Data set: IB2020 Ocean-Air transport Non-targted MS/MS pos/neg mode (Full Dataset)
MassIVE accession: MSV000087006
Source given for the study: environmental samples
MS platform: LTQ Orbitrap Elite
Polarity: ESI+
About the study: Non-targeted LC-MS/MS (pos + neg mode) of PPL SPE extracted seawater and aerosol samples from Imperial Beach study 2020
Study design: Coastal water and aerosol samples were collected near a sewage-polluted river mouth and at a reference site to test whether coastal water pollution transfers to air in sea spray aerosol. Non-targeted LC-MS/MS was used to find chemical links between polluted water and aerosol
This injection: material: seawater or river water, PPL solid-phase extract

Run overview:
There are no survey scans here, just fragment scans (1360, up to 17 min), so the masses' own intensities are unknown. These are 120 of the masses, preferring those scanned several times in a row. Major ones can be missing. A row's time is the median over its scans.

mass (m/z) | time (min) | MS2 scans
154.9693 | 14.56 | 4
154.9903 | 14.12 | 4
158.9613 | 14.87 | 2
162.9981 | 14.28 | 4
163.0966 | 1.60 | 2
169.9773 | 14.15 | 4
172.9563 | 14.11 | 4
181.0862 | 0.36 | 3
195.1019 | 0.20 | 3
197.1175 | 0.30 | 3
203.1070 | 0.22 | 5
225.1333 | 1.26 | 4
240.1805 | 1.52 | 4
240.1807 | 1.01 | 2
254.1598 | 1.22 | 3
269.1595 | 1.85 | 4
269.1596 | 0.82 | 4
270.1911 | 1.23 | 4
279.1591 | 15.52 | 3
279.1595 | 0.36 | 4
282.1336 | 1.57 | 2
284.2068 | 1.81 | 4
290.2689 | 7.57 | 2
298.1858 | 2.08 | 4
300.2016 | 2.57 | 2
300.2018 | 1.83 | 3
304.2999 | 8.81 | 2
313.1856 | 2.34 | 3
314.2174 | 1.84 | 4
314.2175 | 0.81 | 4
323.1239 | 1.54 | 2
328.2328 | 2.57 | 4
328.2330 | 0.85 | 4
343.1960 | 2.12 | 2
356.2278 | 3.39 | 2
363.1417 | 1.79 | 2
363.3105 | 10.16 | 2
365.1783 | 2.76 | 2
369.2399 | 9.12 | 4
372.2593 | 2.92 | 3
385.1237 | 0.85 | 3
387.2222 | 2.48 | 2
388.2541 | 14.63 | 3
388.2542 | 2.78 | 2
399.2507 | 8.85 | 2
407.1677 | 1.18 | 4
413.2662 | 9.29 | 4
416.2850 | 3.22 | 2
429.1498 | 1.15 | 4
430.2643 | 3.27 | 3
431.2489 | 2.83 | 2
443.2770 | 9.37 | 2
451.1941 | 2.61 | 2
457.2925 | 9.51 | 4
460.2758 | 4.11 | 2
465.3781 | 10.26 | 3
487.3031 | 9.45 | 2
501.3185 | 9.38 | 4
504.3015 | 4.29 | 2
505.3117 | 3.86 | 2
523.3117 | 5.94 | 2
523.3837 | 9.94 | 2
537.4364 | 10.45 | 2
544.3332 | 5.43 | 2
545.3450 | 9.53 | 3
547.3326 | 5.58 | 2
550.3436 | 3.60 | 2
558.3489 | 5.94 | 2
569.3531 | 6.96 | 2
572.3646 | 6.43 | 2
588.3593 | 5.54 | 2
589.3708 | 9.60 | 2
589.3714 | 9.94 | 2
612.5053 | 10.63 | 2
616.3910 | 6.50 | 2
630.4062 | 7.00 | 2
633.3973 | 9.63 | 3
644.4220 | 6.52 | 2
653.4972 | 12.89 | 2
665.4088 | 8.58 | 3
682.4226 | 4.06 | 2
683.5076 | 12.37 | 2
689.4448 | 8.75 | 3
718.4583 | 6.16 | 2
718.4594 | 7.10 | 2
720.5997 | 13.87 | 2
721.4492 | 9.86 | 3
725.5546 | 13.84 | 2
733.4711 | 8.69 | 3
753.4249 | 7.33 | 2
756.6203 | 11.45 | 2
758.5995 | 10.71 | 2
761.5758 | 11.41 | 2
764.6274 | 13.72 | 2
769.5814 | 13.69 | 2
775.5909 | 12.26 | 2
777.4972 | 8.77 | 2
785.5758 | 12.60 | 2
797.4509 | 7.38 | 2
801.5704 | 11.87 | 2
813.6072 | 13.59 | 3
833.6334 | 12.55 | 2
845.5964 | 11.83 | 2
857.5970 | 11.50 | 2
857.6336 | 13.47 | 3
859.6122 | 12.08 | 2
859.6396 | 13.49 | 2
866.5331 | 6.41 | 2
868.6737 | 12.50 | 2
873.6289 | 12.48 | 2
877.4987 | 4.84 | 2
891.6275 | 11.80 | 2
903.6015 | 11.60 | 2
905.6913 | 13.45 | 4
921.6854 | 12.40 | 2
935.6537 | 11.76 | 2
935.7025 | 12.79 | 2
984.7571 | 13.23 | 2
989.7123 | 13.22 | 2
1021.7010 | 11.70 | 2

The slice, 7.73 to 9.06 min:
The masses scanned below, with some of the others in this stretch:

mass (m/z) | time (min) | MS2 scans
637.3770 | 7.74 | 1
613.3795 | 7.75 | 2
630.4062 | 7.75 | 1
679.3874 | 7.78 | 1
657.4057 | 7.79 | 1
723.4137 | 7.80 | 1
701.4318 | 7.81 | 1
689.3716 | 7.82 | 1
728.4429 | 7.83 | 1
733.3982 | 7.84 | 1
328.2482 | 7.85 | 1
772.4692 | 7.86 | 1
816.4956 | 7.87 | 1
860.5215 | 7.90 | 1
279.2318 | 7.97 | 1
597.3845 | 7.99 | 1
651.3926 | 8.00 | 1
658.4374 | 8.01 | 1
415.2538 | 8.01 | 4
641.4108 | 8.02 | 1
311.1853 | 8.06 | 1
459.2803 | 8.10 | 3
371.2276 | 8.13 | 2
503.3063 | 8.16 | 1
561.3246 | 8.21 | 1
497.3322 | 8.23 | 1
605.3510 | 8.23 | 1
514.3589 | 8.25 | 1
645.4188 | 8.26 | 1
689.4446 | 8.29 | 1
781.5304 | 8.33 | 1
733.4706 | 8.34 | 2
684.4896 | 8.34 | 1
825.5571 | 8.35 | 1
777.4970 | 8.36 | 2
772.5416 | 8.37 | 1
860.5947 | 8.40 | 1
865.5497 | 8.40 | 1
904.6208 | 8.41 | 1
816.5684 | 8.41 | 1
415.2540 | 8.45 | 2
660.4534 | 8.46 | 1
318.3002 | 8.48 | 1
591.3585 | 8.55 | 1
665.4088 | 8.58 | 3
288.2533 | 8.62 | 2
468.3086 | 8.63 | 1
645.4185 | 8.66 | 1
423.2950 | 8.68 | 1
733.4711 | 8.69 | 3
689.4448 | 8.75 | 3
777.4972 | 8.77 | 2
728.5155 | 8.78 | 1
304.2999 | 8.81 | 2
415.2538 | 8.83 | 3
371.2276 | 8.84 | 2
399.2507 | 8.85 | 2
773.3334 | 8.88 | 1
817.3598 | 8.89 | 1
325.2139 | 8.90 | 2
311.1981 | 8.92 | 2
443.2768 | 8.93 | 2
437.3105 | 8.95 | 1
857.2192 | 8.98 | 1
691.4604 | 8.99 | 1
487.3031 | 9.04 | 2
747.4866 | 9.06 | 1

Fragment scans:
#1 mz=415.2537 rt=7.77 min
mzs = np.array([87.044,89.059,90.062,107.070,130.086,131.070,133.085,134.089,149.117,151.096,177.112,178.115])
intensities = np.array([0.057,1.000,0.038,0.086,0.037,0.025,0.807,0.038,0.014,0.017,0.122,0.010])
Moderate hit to Nonaethylene glycol, OCCOCCOCCOCCOCCOCCOCCOCCOCCO; C18H38O10 as [M+H]+. The formula is firmer than the structure.
Peak assignments: 131.070 C6H11O3+ | 107.070 C4H11O3+ | 89.059 C4H9O2+ | 87.044 C4H7O2+

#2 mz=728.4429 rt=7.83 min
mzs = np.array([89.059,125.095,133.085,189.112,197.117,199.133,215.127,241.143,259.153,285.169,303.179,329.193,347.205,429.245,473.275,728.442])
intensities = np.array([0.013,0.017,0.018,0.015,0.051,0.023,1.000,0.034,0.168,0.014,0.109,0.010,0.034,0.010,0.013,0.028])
Likely formula C34H62O15 ([M+NH4]+, ion C34H66NO15+).
Possible structures for C34H62O15 [M+NH4]+ (probability): O=C(O)CCCCCCCC(=O)OCCOCCOCCOCCOCCOCCOCCOCCOC(=O)CCCCCCCC(=O)O (in silico): 15% | something else: 85%
Peak assignments: 728.442 C34H66NO15+ (precursor) | 303.179 C15H27O6+ | 259.153 C13H23O5+ | 215.127 C11H19O4+ | 197.117 C11H17O3+

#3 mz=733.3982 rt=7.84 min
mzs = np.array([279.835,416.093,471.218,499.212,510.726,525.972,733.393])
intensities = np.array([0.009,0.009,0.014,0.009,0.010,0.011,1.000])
Comes out with scan 2, and together they fit one molecule, C34H62O15, as [M+NH4]+ there and [M+Na]+ here. That would make the ion C34H62NaO15+.

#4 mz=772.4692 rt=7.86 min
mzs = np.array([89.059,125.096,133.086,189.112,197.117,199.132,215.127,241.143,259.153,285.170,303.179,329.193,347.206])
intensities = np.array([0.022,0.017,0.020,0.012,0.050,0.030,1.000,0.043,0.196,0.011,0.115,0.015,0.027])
Tentative composition C36H70NO16+.
Possible structures for C36H66O16 [M+NH4]+ (probability): O=C(O)CCCCCCCC(=O)OCCOCCOCCOCCOCCOCCOCCOCCOCCOC(=O)CCCCCCCC(=O)O (in silico): 15% | something else: 85%
Peak assignments: 303.179 C15H27O6+ | 259.153 C13H23O5+ | 241.143 C13H21O4+ | 215.127 C11H19O4+ | 197.117 C11H17O3+

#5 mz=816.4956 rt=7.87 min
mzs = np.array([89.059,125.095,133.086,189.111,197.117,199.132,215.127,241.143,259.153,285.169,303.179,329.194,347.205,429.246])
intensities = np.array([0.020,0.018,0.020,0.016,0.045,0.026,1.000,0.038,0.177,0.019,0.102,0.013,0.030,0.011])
Tentative composition C38H74NO17+.
Possible structures for C38H70O17 [M+NH4]+ (probability): O=C(O)CCCCCCCC(=O)OCCOCCOCCOCCOCCOCCOCCOCCOCCOCCOC(=O)CCCCCCCC(=O)O (in silico): 20% | something else: 80%
Peak assignments: 303.179 C15H27O6+ | 259.153 C13H23O5+ | 215.127 C11H19O4+ | 197.117 C11H17O3+

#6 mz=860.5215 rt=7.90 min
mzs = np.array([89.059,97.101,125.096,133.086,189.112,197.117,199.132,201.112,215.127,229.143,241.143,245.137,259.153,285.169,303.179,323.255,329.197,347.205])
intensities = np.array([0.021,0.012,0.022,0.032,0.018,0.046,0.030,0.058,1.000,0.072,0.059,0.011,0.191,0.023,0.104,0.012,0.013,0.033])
Likely formula C40H74O18 ([M+NH4]+, ion C40H78NO18+).
Possible structures for C40H74O18 [M+NH4]+ (probability): O=C(O)CCCCCCCC(=O)OCCOCCOCCOCCOCCOCCOCCOCCOCCOCCOCCOC(=O)CCCCCCCC(=O)O (in silico): 16% | something else: 84%
Peak assignments: 303.179 C15H27O6+ | 259.153 C13H23O5+ | 241.143 C13H21O4+ | 229.143 C12H21O4+ | 215.127 C11H19O4+ | 201.112 C10H17O4+ | 197.117 C11H17O3+

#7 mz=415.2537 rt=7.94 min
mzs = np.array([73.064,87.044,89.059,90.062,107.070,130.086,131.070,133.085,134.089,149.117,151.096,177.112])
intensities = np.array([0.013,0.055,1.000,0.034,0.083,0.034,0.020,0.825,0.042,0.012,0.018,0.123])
C18H38O10, [M+H]+: Nonaethylene glycol or an isomer (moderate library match). OCCOCCOCCOCCOCCOCCOCCOCCOCCO.
Peak assignments: 131.070 C6H11O3+ | 107.070 C4H11O3+ | 89.059 C4H9O2+ | 87.044 C4H7O2+

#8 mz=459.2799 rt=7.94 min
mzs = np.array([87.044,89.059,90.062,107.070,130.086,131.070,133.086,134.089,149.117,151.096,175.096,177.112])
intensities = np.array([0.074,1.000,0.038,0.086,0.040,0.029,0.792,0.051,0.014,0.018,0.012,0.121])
Likely decaethylene glycol, OCCOCCOCCOCCOCCOCCOCCOCCOCCOCCO (C20H42O11, [M+H]+).
Possible structures for C20H42O11 [M+H]+ (probability): decaethylene glycol, OCCOCCOCCOCCOCCOCCOCCOCCOCCOCCO: 72% | something else: 28%
Peak assignments: 107.070 C4H11O3+ (piece *OCCOCCO) | 89.059 C4H9O2+ (piece *CCOCCO) | 87.044 C4H7O2+

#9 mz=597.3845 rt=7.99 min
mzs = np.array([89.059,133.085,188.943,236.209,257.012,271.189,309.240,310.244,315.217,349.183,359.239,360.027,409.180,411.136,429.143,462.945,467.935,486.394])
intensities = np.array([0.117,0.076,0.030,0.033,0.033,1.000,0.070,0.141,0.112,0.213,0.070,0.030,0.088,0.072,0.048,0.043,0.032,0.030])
Fragments with one fitting formula: 89.059 C4H9O2+.

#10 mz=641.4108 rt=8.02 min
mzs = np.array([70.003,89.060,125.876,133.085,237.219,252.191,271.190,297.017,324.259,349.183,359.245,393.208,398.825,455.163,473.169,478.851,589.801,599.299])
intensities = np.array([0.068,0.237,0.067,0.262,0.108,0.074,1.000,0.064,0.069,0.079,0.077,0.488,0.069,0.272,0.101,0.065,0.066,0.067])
Fragments with one fitting formula: 89.060 C4H9O2+. Often a marker: 89.060 (polyethylene glycol unit); isomers are possible.

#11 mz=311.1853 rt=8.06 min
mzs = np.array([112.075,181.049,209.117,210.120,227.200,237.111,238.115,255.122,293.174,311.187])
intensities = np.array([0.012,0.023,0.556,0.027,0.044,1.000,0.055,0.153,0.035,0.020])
Tentative composition C17H27O5+.
Peak assignments: 311.187 C17H27O5+ (precursor) | 255.122 C13H19O5+ loss of C4H8 | 237.111 C13H17O4+ loss of C4H10O | 227.200 C14H27O2+ loss of C3O3 | 209.117 C12H17O3+

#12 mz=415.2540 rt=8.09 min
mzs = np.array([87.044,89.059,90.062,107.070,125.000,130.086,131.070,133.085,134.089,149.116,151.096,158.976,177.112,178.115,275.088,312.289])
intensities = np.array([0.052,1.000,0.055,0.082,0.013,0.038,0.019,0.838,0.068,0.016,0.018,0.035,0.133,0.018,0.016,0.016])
C18H38O10, [M+H]+: Nonaethylene glycol or an isomer (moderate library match). OCCOCCOCCOCCOCCOCCOCCOCCOCCO.
Peak assignments: 131.070 C6H11O3+ | 107.070 C4H11O3+ | 89.059 C4H9O2+ | 87.044 C4H7O2+

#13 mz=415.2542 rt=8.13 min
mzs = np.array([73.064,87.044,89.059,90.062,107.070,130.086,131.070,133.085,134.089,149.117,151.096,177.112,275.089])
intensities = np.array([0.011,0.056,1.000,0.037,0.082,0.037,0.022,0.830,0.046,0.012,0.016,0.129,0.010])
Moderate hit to Nonaethylene glycol, OCCOCCOCCOCCOCCOCCOCCOCCOCCO; C18H38O10 as [M+H]+. The formula is firmer than the structure.
Peak assignments: 131.070 C6H11O3+ | 107.070 C4H11O3+ | 89.059 C4H9O2+ | 87.044 C4H7O2+

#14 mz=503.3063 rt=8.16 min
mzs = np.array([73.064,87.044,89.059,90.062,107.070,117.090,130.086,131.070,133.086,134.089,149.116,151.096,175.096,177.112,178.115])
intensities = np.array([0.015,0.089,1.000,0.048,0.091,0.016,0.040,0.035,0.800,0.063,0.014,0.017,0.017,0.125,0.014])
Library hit: undecaethylene glycol; C22H46O12; [M+H]+; OCCOCCOCCOCCOCCOCCOCCOCCOCCOCCOCCO. Regioisomers cannot be ruled out by MS2.
Peak assignments: 175.096 C8H15O4+ | 131.070 C6H11O3+ | 117.090 C6H13O2+ | 107.070 C4H11O3+ (piece *OCCOCCO) | 89.059 C4H9O2+ (piece *CCOCCO) | 87.044 C4H7O2+

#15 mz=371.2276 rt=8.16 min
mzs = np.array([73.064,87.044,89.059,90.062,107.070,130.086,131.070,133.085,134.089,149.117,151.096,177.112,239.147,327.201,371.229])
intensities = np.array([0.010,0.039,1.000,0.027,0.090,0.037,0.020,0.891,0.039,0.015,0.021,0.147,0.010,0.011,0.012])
Tentatively Octaethylene glycol, OCCOCCOCCOCCOCCOCCOCCOCCO (C16H34O9, [M+H]+). Likely class: Organooxygen compounds.
Possible structures for C16H34O9 [M+H]+ (probability): Octaethylene glycol, OCCOCCOCCOCCOCCOCCOCCOCCO: 57% | something else: 43%
Peak assignments: 371.229 C16H35O9+ (precursor) | 107.070 C4H11O3+ | 89.059 C4H9O2+

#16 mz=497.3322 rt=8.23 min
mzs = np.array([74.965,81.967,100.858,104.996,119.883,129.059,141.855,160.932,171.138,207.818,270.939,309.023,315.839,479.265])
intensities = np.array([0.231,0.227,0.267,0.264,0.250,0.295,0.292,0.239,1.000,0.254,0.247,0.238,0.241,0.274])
Tentative composition C24H49O10+. This scan alone may not settle the call.

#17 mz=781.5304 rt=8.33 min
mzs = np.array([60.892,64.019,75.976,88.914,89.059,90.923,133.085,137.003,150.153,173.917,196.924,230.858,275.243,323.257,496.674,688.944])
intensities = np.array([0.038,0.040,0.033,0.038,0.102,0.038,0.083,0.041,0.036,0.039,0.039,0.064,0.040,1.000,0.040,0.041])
Fragments with one fitting formula: 89.059 C4H9O2+.

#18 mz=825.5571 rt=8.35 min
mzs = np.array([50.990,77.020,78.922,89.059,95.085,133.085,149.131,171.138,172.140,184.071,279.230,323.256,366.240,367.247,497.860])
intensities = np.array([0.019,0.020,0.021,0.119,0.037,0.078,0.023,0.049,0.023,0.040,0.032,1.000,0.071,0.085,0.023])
Fragments with one fitting formula: 89.059 C4H9O2+.

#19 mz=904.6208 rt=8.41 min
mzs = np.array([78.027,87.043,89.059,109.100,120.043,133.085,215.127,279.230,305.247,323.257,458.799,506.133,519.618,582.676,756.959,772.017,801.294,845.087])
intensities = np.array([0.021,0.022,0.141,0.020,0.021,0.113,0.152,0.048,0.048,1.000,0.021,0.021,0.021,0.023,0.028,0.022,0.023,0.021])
Fragments with one fitting formula: 89.059 C4H9O2+.

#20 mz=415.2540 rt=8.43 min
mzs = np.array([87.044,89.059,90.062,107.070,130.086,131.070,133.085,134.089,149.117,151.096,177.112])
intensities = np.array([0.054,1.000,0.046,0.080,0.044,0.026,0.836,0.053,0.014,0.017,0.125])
Formula C18H38O10, ion [M+H]+. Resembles Nonaethylene glycol (OCCOCCOCCOCCOCCOCCOCCOCCOCCO) but not peak for peak; possibly an isomer.
Peak assignments: 131.070 C6H11O3+ | 107.070 C4H11O3+ | 89.059 C4H9O2+ | 87.044 C4H7O2+

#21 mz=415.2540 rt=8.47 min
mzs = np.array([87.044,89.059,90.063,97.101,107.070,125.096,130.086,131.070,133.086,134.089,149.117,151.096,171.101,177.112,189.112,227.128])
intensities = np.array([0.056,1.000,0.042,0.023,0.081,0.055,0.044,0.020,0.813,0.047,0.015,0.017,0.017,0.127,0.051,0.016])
Tentative: Nonaethylene glycol (C18H38O10, [M+H]+), OCCOCCOCCOCCOCCOCCOCCOCCOCCO, or a close isomer.
Peak assignments: 131.070 C6H11O3+ | 107.070 C4H11O3+ | 89.059 C4H9O2+ | 87.044 C4H7O2+

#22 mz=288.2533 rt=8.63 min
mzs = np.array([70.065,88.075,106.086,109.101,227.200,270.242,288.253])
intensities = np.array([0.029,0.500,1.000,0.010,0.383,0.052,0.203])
Level 2: Lauryl diethanolamide | C16H33NO3 | [M+H]+ | CCCCCCCCCCCC(=O)N(CCO)CCO Branching and double-bond position are not determined by this spectrum.
Peak assignments: 288.253 C16H34NO3+ (precursor) | 270.242 C16H32NO2+ loss of H2O | 227.200 C14H27O2+ loss of C2H7NO | 106.086 C4H12NO2+ | 88.075 C4H10NO+ | 70.065 C4H8N+

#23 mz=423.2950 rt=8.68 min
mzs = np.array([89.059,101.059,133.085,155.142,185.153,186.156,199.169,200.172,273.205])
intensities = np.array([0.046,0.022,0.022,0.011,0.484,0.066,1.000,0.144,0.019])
Candidate ion formulas, none certain: C21H43O8+, score 0.83. If right, neutral C21H42O8, [M+H]+. Assuming C21H43O8+: assigned product ions: 199.169 C12H23O2+, 185.153 C11H21O2+, 89.059 C4H9O2+.

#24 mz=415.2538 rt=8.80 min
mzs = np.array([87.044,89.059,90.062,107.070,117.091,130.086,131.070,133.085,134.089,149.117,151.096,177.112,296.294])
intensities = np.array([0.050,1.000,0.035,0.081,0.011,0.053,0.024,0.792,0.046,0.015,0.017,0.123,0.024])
[M+H]+ of C18H38O10. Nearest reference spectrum Nonaethylene glycol, OCCOCCOCCOCCOCCOCCOCCOCCOCCO; the fit is partial, so an isomer is as likely.
Peak assignments: 131.070 C6H11O3+ | 107.070 C4H11O3+ | 89.059 C4H9O2+ | 87.044 C4H7O2+

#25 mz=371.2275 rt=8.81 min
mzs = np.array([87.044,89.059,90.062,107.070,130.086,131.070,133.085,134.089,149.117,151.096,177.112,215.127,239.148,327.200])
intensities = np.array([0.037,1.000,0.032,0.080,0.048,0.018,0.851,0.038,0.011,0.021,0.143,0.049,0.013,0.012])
Tentatively Octaethylene glycol, OCCOCCOCCOCCOCCOCCOCCOCCO (C16H34O9, [M+H]+).
Possible structures for C16H34O9 [M+H]+ (probability): Octaethylene glycol, OCCOCCOCCOCCOCCOCCOCCOCCO: 57% | something else: 43%
Peak assignments: 107.070 C4H11O3+ | 89.059 C4H9O2+

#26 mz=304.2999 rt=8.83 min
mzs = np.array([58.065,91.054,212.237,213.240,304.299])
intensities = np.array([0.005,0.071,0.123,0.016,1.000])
Benzododecinium, CCCCCCCCCCCC[N+](C)(C)Cc1ccccc1 or a close isomer (C21H38N, [M]+).
Peak assignments: 304.299 C21H38N+ (precursor) | 212.237 C14H30N+ loss of C7H8 | 91.054 C7H7+ | 58.065 C3H8N+

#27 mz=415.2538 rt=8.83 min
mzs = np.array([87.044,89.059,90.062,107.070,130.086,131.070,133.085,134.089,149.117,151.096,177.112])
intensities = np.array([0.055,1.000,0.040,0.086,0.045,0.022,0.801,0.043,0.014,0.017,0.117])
C18H38O10, [M+H]+: Nonaethylene glycol or an isomer (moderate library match). O(CCOCCOCCO)CCOCCOCCOCCOCCOCCO.
Peak assignments: 131.070 C6H11O3+ | 107.070 C4H11O3+ | 89.059 C4H9O2+ | 87.044 C4H7O2+

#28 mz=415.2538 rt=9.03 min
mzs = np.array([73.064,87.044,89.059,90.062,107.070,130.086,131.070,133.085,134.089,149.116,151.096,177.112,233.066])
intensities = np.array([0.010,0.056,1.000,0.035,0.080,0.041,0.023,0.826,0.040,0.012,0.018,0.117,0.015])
Tentative: Nonaethylene glycol (C18H38O10, [M+H]+), OCCOCCOCCOCCOCCOCCOCCOCCOCCO, or a close isomer.
Peak assignments: 131.070 C6H11O3+ | 107.070 C4H11O3+ | 89.059 C4H9O2+ | 87.044 C4H7O2+

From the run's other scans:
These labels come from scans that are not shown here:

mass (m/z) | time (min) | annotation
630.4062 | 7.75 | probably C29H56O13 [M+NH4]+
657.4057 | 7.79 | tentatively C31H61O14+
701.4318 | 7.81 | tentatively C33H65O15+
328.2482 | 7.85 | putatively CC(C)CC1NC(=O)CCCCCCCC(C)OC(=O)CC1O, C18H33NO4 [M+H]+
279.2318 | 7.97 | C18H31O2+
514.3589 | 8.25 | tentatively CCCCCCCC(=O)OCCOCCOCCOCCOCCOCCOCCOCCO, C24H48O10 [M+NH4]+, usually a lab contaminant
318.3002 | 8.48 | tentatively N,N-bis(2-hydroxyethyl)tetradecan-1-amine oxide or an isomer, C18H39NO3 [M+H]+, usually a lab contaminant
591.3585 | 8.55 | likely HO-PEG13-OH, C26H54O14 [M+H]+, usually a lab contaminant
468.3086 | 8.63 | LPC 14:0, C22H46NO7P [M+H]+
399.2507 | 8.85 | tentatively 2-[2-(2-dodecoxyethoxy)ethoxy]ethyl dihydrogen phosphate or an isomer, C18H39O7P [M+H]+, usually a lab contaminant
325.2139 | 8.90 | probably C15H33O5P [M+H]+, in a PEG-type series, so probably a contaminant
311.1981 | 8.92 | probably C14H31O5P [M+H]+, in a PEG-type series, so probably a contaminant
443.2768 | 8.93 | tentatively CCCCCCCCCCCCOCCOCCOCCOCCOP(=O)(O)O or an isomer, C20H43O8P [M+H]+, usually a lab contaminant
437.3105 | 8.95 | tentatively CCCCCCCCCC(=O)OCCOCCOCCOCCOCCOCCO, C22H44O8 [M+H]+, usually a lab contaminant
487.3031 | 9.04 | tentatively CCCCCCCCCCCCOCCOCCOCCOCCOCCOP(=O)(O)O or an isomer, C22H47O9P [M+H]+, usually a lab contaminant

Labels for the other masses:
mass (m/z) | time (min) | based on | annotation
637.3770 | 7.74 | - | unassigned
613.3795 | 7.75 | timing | probably [M+H]+ of the molecule that gives 630.4062 (C29H56O13)
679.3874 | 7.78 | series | likely a PEG-type polymer or detergent, in a series 44.026 Da apart in neutral mass
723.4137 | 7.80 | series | likely a PEG-type polymer or detergent, in a series 44.026 Da apart in neutral mass
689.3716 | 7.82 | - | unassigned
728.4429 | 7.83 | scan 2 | probably C34H62O15 [M+NH4]+
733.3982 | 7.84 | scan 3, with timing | probably [M+Na]+ of the molecule that gives 728.4429 (C34H62O15)
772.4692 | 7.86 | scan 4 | tentatively C36H70NO16+
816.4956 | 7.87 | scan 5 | tentatively C38H74NO17+
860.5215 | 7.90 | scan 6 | probably C40H74O18 [M+NH4]+
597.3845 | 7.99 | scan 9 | unassigned
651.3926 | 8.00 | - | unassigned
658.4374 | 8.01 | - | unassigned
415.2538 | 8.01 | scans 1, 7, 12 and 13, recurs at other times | tentatively Nonaethylene glycol or an isomer, C18H38O10 [M+H]+, usually a lab contaminant (perhaps background, or a peak's tail)
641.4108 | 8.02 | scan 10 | unassigned
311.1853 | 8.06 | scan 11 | tentatively C17H27O5+
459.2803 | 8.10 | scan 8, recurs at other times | likely decaethylene glycol, C20H42O11 [M+H]+, usually a lab contaminant (perhaps background, or a peak's tail)
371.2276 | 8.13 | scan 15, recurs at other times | tentatively Octaethylene glycol, C16H34O9 [M+H]+, usually a lab contaminant (perhaps background, or a peak's tail)
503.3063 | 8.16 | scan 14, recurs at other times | putatively undecaethylene glycol, C22H46O12 [M+H]+, usually a lab contaminant (perhaps background, or a peak's tail)
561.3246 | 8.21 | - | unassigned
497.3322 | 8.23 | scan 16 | tentatively C24H49O10+
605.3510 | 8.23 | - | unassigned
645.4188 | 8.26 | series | likely a PEG-type polymer or detergent, in a series 44.026 Da apart in neutral mass
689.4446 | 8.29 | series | likely a PEG-type polymer or detergent, in a series 44.026 Da apart in neutral mass
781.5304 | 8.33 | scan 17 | unassigned
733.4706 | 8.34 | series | likely a PEG-type polymer or detergent, in a series 44.026 Da apart in neutral mass
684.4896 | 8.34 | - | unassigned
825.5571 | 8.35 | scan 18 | unassigned
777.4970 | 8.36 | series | likely a PEG-type polymer or detergent, in a series 44.026 Da apart in neutral mass
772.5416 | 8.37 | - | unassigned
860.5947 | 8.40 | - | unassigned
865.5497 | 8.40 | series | likely a PEG-type polymer or detergent, in a series 44.026 Da apart in neutral mass
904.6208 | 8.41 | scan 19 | unassigned
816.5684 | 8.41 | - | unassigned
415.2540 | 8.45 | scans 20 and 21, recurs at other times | tentatively Nonaethylene glycol or an isomer, C18H38O10 [M+H]+, usually a lab contaminant (perhaps background, or a peak's tail)
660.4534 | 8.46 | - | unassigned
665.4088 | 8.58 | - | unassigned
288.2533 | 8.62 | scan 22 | putatively Lauryl diethanolamide or an isomer, C16H33NO3 [M+H]+, usually a lab contaminant
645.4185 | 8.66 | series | likely a PEG-type polymer or detergent, in a series 44.026 Da apart in neutral mass
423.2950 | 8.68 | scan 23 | unassigned
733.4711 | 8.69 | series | likely a PEG-type polymer or detergent, in a series 44.026 Da apart in neutral mass
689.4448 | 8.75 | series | likely a PEG-type polymer or detergent, in a series 44.026 Da apart in neutral mass
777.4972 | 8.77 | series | likely a PEG-type polymer or detergent, in a series 44.026 Da apart in neutral mass
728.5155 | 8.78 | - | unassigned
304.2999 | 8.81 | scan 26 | Benzododecinium or an isomer, C21H38N [M]+, usually a lab contaminant
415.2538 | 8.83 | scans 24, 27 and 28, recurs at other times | tentatively Nonaethylene glycol or an isomer, C18H38O10 [M+H]+, usually a lab contaminant (perhaps background, or a peak's tail)
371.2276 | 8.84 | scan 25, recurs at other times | tentatively Octaethylene glycol, C16H34O9 [M+H]+, usually a lab contaminant (perhaps background, or a peak's tail)
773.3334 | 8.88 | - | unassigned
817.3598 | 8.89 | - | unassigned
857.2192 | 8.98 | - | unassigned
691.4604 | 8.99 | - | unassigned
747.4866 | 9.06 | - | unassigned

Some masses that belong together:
- At 7.75 min, 2 masses probably come from one molecule, C29H56O13: 630.4062 [M+NH4]+ and 613.3795 [M+H]+.
- At 7.83 min, 2 masses probably come from one molecule, C34H62O15: 728.4429 [M+NH4]+ and 733.3982 [M+Na]+.